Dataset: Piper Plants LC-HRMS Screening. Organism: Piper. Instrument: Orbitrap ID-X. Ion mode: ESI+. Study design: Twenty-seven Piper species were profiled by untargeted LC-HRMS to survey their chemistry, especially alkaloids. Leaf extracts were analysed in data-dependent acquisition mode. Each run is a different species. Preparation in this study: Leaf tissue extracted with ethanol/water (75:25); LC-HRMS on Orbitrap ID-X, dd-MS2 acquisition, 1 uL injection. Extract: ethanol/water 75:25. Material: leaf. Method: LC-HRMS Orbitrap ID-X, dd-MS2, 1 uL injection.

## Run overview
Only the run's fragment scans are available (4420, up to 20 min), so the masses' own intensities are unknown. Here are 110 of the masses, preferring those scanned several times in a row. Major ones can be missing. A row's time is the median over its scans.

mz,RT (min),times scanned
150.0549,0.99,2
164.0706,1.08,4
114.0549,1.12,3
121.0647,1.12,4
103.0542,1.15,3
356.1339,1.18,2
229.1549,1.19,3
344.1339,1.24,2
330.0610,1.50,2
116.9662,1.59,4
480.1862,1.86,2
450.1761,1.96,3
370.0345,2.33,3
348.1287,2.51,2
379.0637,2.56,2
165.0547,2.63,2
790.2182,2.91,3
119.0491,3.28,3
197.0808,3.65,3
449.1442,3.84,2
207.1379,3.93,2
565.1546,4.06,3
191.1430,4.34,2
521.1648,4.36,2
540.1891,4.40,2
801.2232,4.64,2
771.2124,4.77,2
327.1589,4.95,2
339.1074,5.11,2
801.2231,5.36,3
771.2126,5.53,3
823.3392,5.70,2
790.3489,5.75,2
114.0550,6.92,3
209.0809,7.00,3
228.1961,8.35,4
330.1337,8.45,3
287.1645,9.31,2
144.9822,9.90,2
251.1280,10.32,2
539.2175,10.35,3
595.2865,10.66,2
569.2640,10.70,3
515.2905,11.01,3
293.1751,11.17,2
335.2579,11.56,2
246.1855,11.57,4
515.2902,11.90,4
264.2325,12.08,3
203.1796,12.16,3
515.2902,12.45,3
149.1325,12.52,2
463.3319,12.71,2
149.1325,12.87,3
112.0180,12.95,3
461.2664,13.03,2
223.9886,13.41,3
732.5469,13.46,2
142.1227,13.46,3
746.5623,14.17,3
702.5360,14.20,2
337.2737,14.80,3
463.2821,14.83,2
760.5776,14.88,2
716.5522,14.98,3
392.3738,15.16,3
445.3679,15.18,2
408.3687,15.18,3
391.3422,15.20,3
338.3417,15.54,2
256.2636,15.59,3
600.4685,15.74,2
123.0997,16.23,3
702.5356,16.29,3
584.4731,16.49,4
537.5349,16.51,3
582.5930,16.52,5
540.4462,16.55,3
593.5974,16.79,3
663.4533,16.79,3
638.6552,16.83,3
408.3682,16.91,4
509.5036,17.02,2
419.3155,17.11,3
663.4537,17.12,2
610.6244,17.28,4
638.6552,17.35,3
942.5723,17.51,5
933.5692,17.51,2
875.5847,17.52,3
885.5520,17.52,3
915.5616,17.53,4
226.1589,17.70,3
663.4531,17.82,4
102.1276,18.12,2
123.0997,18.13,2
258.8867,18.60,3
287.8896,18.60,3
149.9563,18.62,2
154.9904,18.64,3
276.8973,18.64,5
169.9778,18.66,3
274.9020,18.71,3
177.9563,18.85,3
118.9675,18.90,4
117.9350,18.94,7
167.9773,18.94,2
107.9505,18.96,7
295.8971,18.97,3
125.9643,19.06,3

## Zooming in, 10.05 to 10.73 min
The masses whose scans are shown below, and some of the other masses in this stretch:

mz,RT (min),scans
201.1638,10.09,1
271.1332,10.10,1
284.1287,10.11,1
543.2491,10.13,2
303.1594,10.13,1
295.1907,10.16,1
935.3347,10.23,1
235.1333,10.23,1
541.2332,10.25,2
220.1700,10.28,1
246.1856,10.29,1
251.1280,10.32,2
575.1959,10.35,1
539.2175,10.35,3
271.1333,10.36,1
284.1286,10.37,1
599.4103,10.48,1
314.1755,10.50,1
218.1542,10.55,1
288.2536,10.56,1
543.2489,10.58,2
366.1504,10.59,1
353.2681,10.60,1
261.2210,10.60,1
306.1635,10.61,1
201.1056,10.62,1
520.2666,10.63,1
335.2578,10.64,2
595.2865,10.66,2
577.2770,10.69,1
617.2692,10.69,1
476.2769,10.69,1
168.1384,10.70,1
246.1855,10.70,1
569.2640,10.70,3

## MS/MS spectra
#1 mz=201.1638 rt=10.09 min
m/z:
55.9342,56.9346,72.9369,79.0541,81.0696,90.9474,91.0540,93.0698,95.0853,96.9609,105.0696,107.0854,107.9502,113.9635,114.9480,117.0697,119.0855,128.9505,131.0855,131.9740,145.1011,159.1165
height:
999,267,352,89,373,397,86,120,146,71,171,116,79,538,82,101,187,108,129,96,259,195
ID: Best ion formula, uncertain: C15H21+. Some main peaks are unassigned, so the spectrum may be mixed.

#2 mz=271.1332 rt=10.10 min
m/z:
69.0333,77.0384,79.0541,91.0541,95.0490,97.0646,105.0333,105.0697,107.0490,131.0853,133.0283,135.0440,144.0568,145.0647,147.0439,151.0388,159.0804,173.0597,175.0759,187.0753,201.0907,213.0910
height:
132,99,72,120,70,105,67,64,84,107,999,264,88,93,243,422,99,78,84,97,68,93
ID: Best ion formula, uncertain: C17H19O3+. Confidence 0.78.
Annotated peaks:
  69.0333: C4H5O+
  77.0384: C6H5+
  79.0541: C6H7+
  91.0541: C7H7+
  95.0490: C6H7O+
  97.0646: C6H9O+
  105.0333: C7H5O+
  105.0697: C8H9+
  107.0490: C7H7O+
  131.0853: C10H11+
  133.0283: C8H5O2+
  135.0440: C8H7O2+
  145.0647: C10H9O+
  147.0439: C9H7O2+
  151.0388: C8H7O3+
  159.0804: C11H11O+
  173.0597: C11H9O2+
  175.0759: C11H11O2+
  187.0753: C12H11O2+
  201.0907: C13H13O2+
  213.0910: C14H13O2+

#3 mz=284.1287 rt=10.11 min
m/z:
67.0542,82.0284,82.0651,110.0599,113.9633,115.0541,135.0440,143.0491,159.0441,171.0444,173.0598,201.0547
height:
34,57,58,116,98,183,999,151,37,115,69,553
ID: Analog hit: Piperine | O=C(C=CC=Cc1ccc2c(c1)OCO2)N1CCCCC1 | [M+H]+ | delta -2.0157 | -H2. Ion C17H18NO3+, neutral C17H17NO3. Reads as two fewer hydrogens (one more ring or double bond). Treat the relationship as a lead only.
Annotated peaks:
  67.0542: C5H7+
  82.0651: C5H8N+
  110.0599: C6H8NO+
  115.0541: C9H7+
  135.0440: C8H7O2+
  143.0491: C10H7O+
  159.0441: C10H7O2+
  171.0444: C11H7O2+
  173.0598: C11H9O2+
  201.0547: C12H9O3+

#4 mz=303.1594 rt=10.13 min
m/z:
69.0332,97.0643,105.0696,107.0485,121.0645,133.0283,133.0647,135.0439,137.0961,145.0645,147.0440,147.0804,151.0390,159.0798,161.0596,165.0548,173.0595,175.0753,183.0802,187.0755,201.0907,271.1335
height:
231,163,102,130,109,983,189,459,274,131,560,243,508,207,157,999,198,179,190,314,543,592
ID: Best ion formula, uncertain: C18H23O4+. Confidence 0.84.
Annotated peaks:
  69.0332: C4H5O+
  97.0643: C6H9O+
  105.0696: C8H9+
  107.0485: C7H7O+
  121.0645: C8H9O+
  133.0283: C8H5O2+
  133.0647: C9H9O+
  135.0439: C8H7O2+
  137.0961: C9H13O+
  145.0645: C10H9O+
  147.0440: C9H7O2+
  147.0804: C10H11O+
  151.0390: C8H7O3+
  159.0798: C11H11O+
  161.0596: C10H9O2+
  165.0548: C9H9O3+
  173.0595: C11H9O2+
  175.0753: C11H11O2+
  183.0802: C13H11O+
  187.0755: C12H11O2+
  201.0907: C13H13O2+

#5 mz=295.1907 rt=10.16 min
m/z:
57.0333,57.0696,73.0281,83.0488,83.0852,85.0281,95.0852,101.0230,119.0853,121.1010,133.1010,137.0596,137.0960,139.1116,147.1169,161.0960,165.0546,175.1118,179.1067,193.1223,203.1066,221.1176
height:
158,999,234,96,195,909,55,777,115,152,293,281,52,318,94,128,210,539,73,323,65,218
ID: Ion formula C17H27O4+; adduct and structure open. Confidence 1.00.
Annotated peaks:
  57.0333: C3H5O+
  57.0696: C4H9+
  73.0281: C3H5O2+
  83.0488: C5H7O+
  83.0852: C6H11+
  85.0281: C4H5O2+
  95.0852: C7H11+
  101.0230: C4H5O3+
  119.0853: C9H11+
  121.1010: C9H13+
  133.1010: C10H13+
  137.0596: C8H9O2+
  137.0960: C9H13O+
  139.1116: C9H15O+
  147.1169: C11H15+
  161.0960: C11H13O+
  165.0546: C9H9O3+
  175.1118: C12H15O+
  179.1067: C11H15O2+
  193.1223: C12H17O2+
  221.1176: C13H17O3+

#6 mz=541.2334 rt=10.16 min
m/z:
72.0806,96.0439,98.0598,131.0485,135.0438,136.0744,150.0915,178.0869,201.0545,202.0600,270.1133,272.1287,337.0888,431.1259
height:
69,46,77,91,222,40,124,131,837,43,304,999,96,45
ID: Likely formula C32H32N2O6 ([M+H]+, ion C32H33N2O6+). Confidence 0.93.
Annotated peaks:
  72.0806: C4H10N+
  96.0439: C5H6NO+
  98.0598: C5H8NO+
  131.0485: C9H7O+
  135.0438: C8H7O2+
  150.0915: C9H12NO+
  178.0869: C10H12NO2+
  201.0545: C12H9O3+
  272.1287: C16H18NO3+
  431.1259: C29H19O4+

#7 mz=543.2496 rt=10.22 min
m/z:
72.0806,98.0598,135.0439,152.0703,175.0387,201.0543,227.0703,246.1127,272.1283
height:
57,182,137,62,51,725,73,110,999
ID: Ion formula C32H35N2O6+; adduct and structure open. Confidence 1.00.
Annotated peaks:
  72.0806: C4H10N+
  98.0598: C5H8NO+
  135.0439: C8H7O2+
  152.0703: C8H10NO2+
  175.0387: C10H7O3+
  201.0543: C12H9O3+
  227.0703: C14H11O3+
  246.1127: C14H16NO3+
  272.1283: C16H18NO3+

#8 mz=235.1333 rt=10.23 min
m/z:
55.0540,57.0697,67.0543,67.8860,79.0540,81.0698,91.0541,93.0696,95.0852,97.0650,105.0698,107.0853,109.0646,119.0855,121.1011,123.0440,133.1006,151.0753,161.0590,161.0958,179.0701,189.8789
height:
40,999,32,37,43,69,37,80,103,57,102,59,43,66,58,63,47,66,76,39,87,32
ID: Likely formula C14H18O3 ([M+H]+, ion C14H19O3+). Confidence 0.71.
Annotated peaks:
  55.0540: C4H7+
  57.0697: C4H9+
  79.0540: C6H7+
  81.0698: C6H9+
  93.0696: C7H9+
  95.0852: C7H11+
  97.0650: C6H9O+
  105.0698: C8H9+
  107.0853: C8H11+
  109.0646: C7H9O+
  119.0855: C9H11+
  121.1011: C9H13+
  123.0440: C7H7O2+
  133.1006: C10H13+
  151.0753: C9H11O2+
  161.0590: C10H9O2+
  179.0701: C10H11O3+

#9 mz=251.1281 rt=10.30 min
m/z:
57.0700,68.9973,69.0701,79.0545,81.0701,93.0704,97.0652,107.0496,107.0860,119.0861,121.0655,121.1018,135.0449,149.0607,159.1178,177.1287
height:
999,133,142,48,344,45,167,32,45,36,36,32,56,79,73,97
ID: Likely formula C14H18O4 ([M+H]+, ion C14H19O4+). Confidence 0.99.
Ranked candidates for C14H18O4 [M+H]+:
  0.10 3,6-ditert-butylfuro[3,2-b]furan-2,5-dione, CC(C)(C)C1=C2OC(=O)C(C(C)(C)C)=C2OC1=O
  0.07 1,4-ditert-butylfuro[3,4-c]furan-3,6-dione, CC(C)(C)C1=C2C(=O)OC(C(C)(C)C)=C2C(=O)O1
  0.06 C=CC1(C)COC(=O)C12OC(C(C)CC)=CC2=O
  0.77 not listed
Annotated peaks:
  57.0700: C4H9+
  68.9973: C3HO2+
  69.0701: C5H9+
  79.0545: C6H7+
  81.0701: C6H9+
  93.0704: C7H9+
  97.0652: C6H9O+
  107.0860: C8H11+

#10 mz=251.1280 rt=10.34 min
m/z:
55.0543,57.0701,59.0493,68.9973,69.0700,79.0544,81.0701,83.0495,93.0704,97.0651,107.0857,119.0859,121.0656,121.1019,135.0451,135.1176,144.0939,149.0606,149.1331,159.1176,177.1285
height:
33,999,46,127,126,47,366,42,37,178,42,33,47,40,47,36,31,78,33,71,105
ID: Likely formula C14H18O4 ([M+H]+, ion C14H19O4+). Confidence 0.99.
Ranked candidates for C14H18O4 [M+H]+:
  0.10 3,6-ditert-butylfuro[3,2-b]furan-2,5-dione, CC(C)(C)C1=C2OC(=O)C(C(C)(C)C)=C2OC1=O
  0.07 1,4-ditert-butylfuro[3,4-c]furan-3,6-dione, CC(C)(C)C1=C2C(=O)OC(C(C)(C)C)=C2C(=O)O1
  0.06 C=CC1(C)COC(=O)C12OC(C(C)CC)=CC2=O
  0.77 not listed
Annotated peaks:
  57.0701: C4H9+
  59.0493: C3H7O+
  68.9973: C3HO2+
  69.0700: C5H9+
  79.0544: C6H7+
  81.0701: C6H9+
  83.0495: C5H7O+
  97.0651: C6H9O+
  107.0857: C8H11+
  121.0656: C8H9O+

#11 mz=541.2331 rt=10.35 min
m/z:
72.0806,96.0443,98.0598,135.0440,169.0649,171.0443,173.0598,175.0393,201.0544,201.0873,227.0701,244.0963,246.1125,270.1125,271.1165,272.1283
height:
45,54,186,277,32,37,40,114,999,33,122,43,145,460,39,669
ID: Ion formula C32H33N2O6+; adduct and structure open. Confidence 0.95.
Annotated peaks:
  72.0806: C4H10N+
  96.0443: C5H6NO+
  98.0598: C5H8NO+
  135.0440: C8H7O2+
  175.0393: C10H7O3+
  201.0544: C12H9O3+
  227.0701: C14H11O3+
  244.0963: C14H14NO3+
  246.1125: C14H16NO3+
  270.1125: C16H16NO3+
  272.1283: C16H18NO3+

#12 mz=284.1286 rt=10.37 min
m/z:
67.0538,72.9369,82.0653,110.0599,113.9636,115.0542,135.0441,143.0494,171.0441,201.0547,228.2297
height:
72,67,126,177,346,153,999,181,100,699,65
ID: Likely formula C17H17NO3 ([M+H]+, ion C17H18NO3+). Confidence 0.95.
Ranked candidates for C17H17NO3 [M+H]+:
  0.15 O=C(C=CC=Cc1ccc2c(c1)OCO2)N1C=CCCC1 (in silico)
  0.85 not listed
Annotated peaks:
  67.0538: C5H7+
  82.0653: C5H8N+
  110.0599: C6H8NO+
  115.0542: C9H7+
  135.0441: C8H7O2+
  143.0494: C10H7O+
  171.0441: C11H7O2+
  201.0547: C12H9O3+

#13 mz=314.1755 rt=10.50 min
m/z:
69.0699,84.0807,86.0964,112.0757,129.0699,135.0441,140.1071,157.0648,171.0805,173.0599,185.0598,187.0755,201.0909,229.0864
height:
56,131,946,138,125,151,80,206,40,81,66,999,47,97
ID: Ion formula C19H24NO3+; adduct and structure open. Confidence 0.95.
Annotated peaks:
  69.0699: C5H9+
  84.0807: C5H10N+
  86.0964: C5H12N+
  112.0757: C6H10NO+
  129.0699: C10H9+
  135.0441: C8H7O2+
  140.1071: C8H14NO+
  157.0648: C11H9O+
  171.0805: C12H11O+
  173.0599: C11H9O2+
  185.0598: C12H9O2+
  187.0755: C12H11O2+
  201.0909: C13H13O2+
  229.0864: C14H13O3+

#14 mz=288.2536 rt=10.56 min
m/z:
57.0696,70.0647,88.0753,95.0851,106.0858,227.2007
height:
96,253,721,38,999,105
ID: [M+H]+, C16H33NO3, CCCCCCCCCCCC(=O)N(CCO)CCO, Lauryl diethanolamide [level 2] Branching and double-bond position are not determined by this spectrum.
Annotated peaks:
  57.0696: C4H9+
  70.0647: C4H8N+
  88.0753: C4H10NO+
  95.0851: C7H11+
  106.0858: C4H12NO2+
  227.2007: C14H27O2+

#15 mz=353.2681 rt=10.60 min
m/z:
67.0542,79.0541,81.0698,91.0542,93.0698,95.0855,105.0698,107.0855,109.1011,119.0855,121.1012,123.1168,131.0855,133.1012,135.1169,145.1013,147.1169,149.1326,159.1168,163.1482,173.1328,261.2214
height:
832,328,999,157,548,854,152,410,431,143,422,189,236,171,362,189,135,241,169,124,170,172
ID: [M+H]+ of MG 18:3, C21H36O4. Confidence 0.93.
Annotated peaks:
  67.0542: C5H7+
  79.0541: C6H7+
  81.0698: C6H9+
  91.0542: C7H7+
  93.0698: C7H9+
  95.0855: C7H11+
  105.0698: C8H9+
  107.0855: C8H11+
  109.1011: C8H13+
  119.0855: C9H11+
  121.1012: C9H13+
  123.1168: C9H15+
  131.0855: C10H11+
  133.1012: C10H13+
  135.1169: C10H15+
  145.1013: C11H13+
  147.1169: C11H15+
  149.1326: C11H17+
  159.1168: C12H15+
  163.1482: C12H19+
  173.1328: C13H17+
  261.2214: C18H29O+

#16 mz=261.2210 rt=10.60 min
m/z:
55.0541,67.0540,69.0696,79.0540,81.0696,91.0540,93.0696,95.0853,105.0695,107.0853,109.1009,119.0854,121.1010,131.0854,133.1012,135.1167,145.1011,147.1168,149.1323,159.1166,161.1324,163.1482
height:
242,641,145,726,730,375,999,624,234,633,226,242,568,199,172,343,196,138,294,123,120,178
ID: Ion formula C18H29O+; adduct and structure open. Confidence 1.00.
Annotated peaks:
  55.0541: C4H7+
  67.0540: C5H7+
  69.0696: C5H9+
  79.0540: C6H7+
  81.0696: C6H9+
  91.0540: C7H7+
  93.0696: C7H9+
  95.0853: C7H11+
  105.0695: C8H9+
  107.0853: C8H11+
  109.1009: C8H13+
  119.0854: C9H11+
  121.1010: C9H13+
  131.0854: C10H11+
  133.1012: C10H13+
  135.1167: C10H15+
  145.1011: C11H13+
  147.1168: C11H15+
  149.1323: C11H17+
  159.1166: C12H15+
  161.1324: C12H17+
  163.1482: C12H19+

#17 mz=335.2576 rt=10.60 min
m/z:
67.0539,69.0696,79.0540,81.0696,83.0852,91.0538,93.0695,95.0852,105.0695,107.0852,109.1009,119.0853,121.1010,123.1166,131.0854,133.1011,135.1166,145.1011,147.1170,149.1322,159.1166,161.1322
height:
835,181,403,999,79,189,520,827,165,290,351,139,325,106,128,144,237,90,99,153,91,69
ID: Comes out with scan 15, and the two masses fit one molecule, C21H36O4, as [M+H]+ there and [M+H-H2O]+ here. The ion is then C21H35O3+.
Annotated peaks:
  67.0539: C5H7+
  69.0696: C5H9+
  79.0540: C6H7+
  81.0696: C6H9+
  83.0852: C6H11+
  91.0538: C7H7+
  93.0695: C7H9+
  95.0852: C7H11+
  105.0695: C8H9+
  107.0852: C8H11+
  109.1009: C8H13+
  119.0853: C9H11+
  121.1010: C9H13+
  123.1166: C9H15+
  131.0854: C10H11+
  133.1011: C10H13+
  135.1166: C10H15+
  145.1011: C11H13+
  147.1170: C11H15+
  149.1322: C11H17+
  159.1166: C12H15+
  161.1322: C12H17+

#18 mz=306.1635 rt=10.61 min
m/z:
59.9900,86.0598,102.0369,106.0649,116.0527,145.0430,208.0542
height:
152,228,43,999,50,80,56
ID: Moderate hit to buprofezin, CC(C)N1C(=O)N(c2ccccc2)CSC1=NC(C)(C)C; C16H23N3OS as [M+H]+. The formula is firmer than the structure.
Annotated peaks:
  86.0598: C4H8NO+
  106.0649: C7H8N+
  116.0527: C5H10NS+
  145.0430: C5H9N2OS+
  208.0542: C9H10N3OS+

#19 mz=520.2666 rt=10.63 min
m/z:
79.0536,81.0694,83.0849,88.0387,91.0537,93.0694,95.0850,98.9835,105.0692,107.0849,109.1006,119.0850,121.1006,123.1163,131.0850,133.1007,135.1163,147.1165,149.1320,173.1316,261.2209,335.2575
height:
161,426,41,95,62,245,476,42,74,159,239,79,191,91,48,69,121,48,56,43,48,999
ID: Ion formula C24H43NO9P+; adduct and structure open. Confidence 0.99.
Annotated peaks:
  79.0536: C6H7+
  81.0694: C6H9+
  83.0849: C6H11+
  88.0387: C3H6NO2+
  91.0537: C7H7+
  93.0694: C7H9+
  95.0850: C7H11+
  98.9835: H4O4P+
  105.0692: C8H9+
  107.0849: C8H11+
  109.1006: C8H13+
  119.0850: C9H11+
  121.1006: C9H13+
  123.1163: C9H15+
  131.0850: C10H11+
  133.1007: C10H13+
  135.1163: C10H15+
  147.1165: C11H15+
  149.1320: C11H17+
  173.1316: C13H17+
  261.2209: C18H29O+
  335.2575: C21H35O3+

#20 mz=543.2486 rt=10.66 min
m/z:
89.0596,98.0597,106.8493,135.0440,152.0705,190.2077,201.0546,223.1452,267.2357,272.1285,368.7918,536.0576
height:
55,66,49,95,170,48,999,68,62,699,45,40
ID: Ion formula C32H35N2O6+; adduct and structure open. Confidence 1.00. Class: Benzodioxoles.
Annotated peaks:
  98.0597: C5H8NO+
  135.0440: C8H7O2+
  152.0705: C8H10NO2+
  201.0546: C12H9O3+
  272.1285: C16H18NO3+

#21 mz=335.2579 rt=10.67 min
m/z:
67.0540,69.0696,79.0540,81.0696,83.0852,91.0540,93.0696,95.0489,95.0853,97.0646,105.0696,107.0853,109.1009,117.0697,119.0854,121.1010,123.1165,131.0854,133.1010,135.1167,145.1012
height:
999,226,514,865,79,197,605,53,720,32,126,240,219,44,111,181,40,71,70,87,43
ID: Appears at about the same time as scan 15, and the two masses fit one molecule, C21H36O4, as [M+H]+ there and [M+H-H2O]+ here. That would make the ion C21H35O3+.
Annotated peaks:
  67.0540: C5H7+
  69.0696: C5H9+
  79.0540: C6H7+
  81.0696: C6H9+
  83.0852: C6H11+
  91.0540: C7H7+
  93.0696: C7H9+
  95.0489: C6H7O+
  95.0853: C7H11+
  105.0696: C8H9+
  107.0853: C8H11+
  109.1009: C8H13+
  117.0697: C9H9+
  119.0854: C9H11+
  121.1010: C9H13+
  123.1165: C9H15+
  131.0854: C10H11+
  133.1010: C10H13+
  135.1167: C10H15+
  145.1012: C11H13+

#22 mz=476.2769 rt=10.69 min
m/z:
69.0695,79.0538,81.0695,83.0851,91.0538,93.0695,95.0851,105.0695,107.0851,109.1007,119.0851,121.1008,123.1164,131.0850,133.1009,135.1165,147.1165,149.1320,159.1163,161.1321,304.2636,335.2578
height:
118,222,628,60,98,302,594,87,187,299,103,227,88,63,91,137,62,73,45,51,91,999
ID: Level 3: LPE 18:3 | C23H42NO7P | [M+H]+.
Annotated peaks:
  69.0695: C5H9+
  79.0538: C6H7+
  81.0695: C6H9+
  83.0851: C6H11+
  91.0538: C7H7+
  93.0695: C7H9+
  95.0851: C7H11+
  105.0695: C8H9+
  107.0851: C8H11+
  109.1007: C8H13+
  119.0851: C9H11+
  121.1008: C9H13+
  123.1164: C9H15+
  131.0850: C10H11+
  133.1009: C10H13+
  135.1165: C10H15+
  147.1165: C11H15+
  149.1320: C11H17+
  159.1163: C12H15+
  161.1321: C12H17+
  304.2636: C20H34NO+
  335.2578: C21H35O3+

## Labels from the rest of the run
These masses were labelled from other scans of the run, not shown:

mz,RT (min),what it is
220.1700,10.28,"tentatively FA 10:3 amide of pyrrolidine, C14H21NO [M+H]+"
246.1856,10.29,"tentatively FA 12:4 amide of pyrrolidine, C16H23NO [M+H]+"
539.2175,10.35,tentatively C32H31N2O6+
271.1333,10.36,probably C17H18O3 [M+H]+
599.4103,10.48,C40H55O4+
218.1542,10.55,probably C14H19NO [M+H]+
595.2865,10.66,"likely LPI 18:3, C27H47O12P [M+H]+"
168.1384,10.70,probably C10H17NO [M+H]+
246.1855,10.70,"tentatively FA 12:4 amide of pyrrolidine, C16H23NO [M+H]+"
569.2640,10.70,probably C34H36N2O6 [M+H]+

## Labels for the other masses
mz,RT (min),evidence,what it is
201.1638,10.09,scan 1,tentatively C15H21+ (the spectrum may be mixed)
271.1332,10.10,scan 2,tentatively C17H19O3+
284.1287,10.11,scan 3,probably C17H17NO3 [M+H]+
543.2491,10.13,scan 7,C32H35N2O6+
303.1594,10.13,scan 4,tentatively C18H23O4+
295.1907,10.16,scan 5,C17H27O4+
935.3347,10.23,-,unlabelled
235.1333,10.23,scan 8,probably C14H18O3 [M+H]+
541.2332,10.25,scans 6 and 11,probably C32H32N2O6 [M+H]+
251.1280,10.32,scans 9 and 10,probably C14H18O4 [M+H]+
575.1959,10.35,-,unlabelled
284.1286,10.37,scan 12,probably C17H17NO3 [M+H]+
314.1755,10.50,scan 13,C19H24NO3+
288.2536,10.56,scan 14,"putatively Lauryl diethanolamide or an isomer, C16H33NO3 [M+H]+, usually a lab contaminant"
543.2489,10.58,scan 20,C32H35N2O6+
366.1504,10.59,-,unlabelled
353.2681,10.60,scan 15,"MG 18:3, C21H36O4 [M+H]+"
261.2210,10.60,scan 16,C18H29O+
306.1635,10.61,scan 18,"tentatively buprofezin or an isomer, C16H23N3OS [M+H]+"
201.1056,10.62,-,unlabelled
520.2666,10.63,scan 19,C24H43NO9P+
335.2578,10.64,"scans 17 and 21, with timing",probably [M+H-H2O]+ of the molecule that gives 353.2681 (MG 18:3)
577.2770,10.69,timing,probably [M+H-H2O]+ of the molecule that gives 595.2865 (likely LPI 18:3)
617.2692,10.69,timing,probably [M+Na]+ of the molecule that gives 595.2865 (likely LPI 18:3)
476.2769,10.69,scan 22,"LPE 18:3, C23H42NO7P [M+H]+"

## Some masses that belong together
- At 10.60 min, 2 masses probably come from one molecule, MG 18:3 (C21H36O4): 353.2681 [M+H]+ and 335.2578 [M+H-H2O]+.
- At 10.66 min, 3 masses probably come from one molecule, likely LPI 18:3 (C27H47O12P): 595.2865 [M+H]+, 617.2692 [M+Na]+ and 577.2770 [M+H-H2O]+.